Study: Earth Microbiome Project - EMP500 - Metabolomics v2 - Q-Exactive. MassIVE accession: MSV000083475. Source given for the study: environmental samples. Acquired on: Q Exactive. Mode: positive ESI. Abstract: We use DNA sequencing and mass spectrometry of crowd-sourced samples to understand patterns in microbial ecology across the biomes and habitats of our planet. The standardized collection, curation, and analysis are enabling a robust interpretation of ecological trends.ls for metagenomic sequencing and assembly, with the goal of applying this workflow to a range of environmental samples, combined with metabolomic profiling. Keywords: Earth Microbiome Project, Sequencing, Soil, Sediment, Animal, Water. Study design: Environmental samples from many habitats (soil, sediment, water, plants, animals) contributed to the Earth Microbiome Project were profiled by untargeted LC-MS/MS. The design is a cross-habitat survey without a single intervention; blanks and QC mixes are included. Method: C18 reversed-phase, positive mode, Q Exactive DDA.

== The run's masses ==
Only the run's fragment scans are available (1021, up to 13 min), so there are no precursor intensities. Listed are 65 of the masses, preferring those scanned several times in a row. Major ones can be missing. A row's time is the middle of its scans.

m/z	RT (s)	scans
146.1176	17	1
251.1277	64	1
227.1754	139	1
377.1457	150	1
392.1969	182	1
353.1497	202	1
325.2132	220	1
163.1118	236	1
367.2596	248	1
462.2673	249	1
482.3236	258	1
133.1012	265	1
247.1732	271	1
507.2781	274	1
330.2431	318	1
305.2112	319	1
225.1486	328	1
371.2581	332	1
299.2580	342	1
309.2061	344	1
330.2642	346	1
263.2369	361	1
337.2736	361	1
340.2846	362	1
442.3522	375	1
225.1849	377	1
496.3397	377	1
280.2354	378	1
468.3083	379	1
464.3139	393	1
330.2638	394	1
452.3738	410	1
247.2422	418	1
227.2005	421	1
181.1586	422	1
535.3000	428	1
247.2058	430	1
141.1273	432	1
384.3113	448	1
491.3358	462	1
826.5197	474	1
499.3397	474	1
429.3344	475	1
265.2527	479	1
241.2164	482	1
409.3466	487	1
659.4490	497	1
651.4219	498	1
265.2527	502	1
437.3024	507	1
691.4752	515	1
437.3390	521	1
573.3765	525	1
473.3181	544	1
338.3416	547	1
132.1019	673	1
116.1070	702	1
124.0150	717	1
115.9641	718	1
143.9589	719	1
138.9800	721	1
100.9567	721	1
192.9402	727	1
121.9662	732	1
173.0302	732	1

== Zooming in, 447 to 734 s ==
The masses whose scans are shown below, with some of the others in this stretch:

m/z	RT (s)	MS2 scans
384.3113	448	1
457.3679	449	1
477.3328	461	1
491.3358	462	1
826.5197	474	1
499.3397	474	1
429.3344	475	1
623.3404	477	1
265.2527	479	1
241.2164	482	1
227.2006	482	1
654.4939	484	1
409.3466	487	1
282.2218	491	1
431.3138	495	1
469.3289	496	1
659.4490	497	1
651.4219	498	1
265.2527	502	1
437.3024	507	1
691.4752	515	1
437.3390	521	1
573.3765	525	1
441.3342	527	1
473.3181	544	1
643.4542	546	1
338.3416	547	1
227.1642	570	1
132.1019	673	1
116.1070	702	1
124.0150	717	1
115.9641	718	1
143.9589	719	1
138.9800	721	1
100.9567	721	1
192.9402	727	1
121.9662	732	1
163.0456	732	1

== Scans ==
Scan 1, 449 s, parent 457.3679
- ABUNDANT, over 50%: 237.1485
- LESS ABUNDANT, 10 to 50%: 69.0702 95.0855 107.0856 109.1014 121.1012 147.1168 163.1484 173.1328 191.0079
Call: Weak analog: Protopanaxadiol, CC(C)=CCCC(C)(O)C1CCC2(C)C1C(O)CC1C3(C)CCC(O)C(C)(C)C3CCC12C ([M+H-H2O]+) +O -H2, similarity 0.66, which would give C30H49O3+. Tentative formulas, best first: C30H49O3+, score 0.79. Assuming C30H49O3+: fragments: 237.1485 C14H21O3+, 173.1328 C13H17+, 163.1484 C12H19+, 147.1168 C11H15+, 109.1014 C8H13+, 107.0856 C8H11+, 95.0855 C7H11+, 69.0702 C5H9+.

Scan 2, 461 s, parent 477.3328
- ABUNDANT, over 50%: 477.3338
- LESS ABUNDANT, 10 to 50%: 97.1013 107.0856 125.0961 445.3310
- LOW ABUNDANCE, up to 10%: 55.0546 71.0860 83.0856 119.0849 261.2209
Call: Ion formula probably C30H46NaO3+. Another ion of the same compound would help confirm this.
Annotated peaks: 477.3338 C30H46NaO3+ precursor; 261.2209 C18H29O+; 125.0961 C8H13O+; 119.0849 C9H11+; 107.0856 C8H11+; 97.1013 C7H13+; 83.0856 C6H11+; 71.0860 C5H11+; 55.0546 C4H7+

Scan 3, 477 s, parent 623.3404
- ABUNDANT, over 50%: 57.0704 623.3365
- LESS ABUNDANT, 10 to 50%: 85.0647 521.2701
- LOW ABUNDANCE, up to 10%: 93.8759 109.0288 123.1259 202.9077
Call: Fragments with one fitting formula: 109.0288 C6H5O2+, 85.0647 C5H9O+, 57.0704 C4H9+.

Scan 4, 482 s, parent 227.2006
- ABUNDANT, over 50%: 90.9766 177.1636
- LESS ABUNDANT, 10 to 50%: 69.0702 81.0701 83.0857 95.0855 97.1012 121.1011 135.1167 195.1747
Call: Ion formula C14H27O2+; adduct and structure open. Likely class: Fatty Acyls.
Annotated peaks: 195.1747 C13H23O+ (loss of CH4O); 177.1636 C13H21+; 97.1012 C7H13+; 95.0855 C7H11+; 83.0857 C6H11+; 81.0701 C6H9+; 69.0702 C5H9+

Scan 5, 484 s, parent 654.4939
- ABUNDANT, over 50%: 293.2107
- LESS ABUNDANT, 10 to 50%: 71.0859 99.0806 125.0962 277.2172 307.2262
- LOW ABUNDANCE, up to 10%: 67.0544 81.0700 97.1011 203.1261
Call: Ion C37H68NO8+, likely [M+NH4]+ of C37H64O8; structure open. A better scan would help confirm this.
Annotated peaks: 307.2262 C19H31O3+; 293.2107 C18H29O3+; 277.2172 C18H29O2+; 125.0962 C8H13O+; 99.0806 C6H11O+; 97.1011 C7H13+; 81.0700 C6H9+; 71.0859 C5H11+; 67.0544 C5H7+

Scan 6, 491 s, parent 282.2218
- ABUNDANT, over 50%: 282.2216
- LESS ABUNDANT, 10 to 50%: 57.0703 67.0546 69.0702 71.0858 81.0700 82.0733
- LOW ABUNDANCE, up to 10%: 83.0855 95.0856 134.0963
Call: Ion formula probably C20H28N+.
Annotated peaks: 282.2216 C20H28N+ precursor; 134.0963 C9H12N+; 95.0856 C7H11+; 83.0855 C6H11+; 81.0700 C6H9+; 71.0858 C5H11+; 69.0702 C5H9+; 67.0546 C5H7+; 57.0703 C4H9+

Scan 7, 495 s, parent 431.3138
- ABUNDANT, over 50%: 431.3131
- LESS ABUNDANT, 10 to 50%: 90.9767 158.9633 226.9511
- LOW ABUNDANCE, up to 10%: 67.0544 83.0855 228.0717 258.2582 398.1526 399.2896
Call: Fragments with one fitting formula: 83.0855 C6H11+, 67.0544 C5H7+.

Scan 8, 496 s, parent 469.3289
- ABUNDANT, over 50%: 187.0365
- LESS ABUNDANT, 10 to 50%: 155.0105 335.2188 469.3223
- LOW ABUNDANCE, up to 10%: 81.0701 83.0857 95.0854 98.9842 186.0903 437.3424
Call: Ion formula probably C28H46NaO4+. Another ion of the same compound would help confirm this.
Annotated peaks: 335.2188 C18H32NaO4+; 187.0365 C9H8NaO3+; 95.0854 C7H11+; 83.0857 C6H11+; 81.0701 C6H9+

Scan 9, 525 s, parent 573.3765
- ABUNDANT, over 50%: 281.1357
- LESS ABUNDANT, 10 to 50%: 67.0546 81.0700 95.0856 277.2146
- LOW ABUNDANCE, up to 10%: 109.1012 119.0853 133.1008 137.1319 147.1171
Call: Ion formula probably C38H51O4+. What was isolated is the M+2 isotope of that ion.

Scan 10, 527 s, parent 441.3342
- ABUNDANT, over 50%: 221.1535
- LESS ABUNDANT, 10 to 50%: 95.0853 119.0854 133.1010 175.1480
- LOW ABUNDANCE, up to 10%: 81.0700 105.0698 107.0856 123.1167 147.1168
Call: Ion formula probably C27H46NaO3+. Another ion of the same compound would help confirm this.
Annotated peaks: 221.1535 C14H21O2+; 175.1480 C13H19+; 147.1168 C11H15+; 133.1010 C10H13+; 123.1167 C9H15+; 119.0854 C9H11+; 107.0856 C8H11+; 105.0698 C8H9+; 95.0853 C7H11+; 81.0700 C6H9+

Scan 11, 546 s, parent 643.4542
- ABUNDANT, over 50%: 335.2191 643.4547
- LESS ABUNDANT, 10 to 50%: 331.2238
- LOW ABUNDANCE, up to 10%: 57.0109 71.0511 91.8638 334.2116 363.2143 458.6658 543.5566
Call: Ion formula probably C37H64NaO7+. Another ion of the same compound would help confirm this.
Annotated peaks: 643.4547 C37H64NaO7+ precursor; 363.2143 C19H32NaO5+; 335.2191 C18H32NaO4+; 331.2238 C19H32NaO3+

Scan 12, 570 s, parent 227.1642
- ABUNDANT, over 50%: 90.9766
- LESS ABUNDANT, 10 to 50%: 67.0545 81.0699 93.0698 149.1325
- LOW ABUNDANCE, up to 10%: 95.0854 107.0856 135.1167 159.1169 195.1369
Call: Ion formula C13H23O3+; adduct and structure open. Much of the strong signal is not assigned to this ion.

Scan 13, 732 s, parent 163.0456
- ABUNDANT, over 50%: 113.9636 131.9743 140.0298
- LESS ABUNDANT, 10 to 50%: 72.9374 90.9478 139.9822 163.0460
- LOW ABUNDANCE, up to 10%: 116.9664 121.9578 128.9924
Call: Reads as inorganic or metal-containing ion.

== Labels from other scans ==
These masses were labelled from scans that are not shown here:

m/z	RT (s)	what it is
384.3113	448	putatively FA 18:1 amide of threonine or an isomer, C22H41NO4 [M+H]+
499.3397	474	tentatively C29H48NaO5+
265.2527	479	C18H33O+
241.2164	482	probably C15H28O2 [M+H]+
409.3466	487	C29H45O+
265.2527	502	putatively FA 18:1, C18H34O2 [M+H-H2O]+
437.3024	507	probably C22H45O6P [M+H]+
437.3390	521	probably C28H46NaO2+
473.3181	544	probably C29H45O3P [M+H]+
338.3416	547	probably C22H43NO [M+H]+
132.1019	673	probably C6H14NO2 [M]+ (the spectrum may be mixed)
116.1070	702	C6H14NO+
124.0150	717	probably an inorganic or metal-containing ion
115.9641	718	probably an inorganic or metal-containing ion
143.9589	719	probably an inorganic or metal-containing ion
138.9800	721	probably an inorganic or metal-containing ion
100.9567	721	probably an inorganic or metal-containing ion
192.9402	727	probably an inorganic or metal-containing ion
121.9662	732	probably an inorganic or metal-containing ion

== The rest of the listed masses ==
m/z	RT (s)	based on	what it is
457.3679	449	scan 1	unassigned
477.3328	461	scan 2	tentatively C30H46NaO3+
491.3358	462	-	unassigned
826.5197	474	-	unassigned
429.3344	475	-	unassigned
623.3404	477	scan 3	unassigned
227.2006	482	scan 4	C14H27O2+
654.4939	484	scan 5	probably C37H64O8 [M+NH4]+
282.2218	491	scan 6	tentatively C20H28N+
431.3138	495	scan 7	unassigned
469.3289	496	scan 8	tentatively C28H46NaO4+
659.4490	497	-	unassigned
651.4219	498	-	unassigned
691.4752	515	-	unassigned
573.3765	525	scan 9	perhaps an isotope peak of C38H51O4+
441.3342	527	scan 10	tentatively C27H46NaO3+
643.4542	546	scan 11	tentatively C37H64NaO7+
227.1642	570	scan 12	probably C13H23O3+ (the spectrum may be mixed)
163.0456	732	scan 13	probably an inorganic or metal-containing ion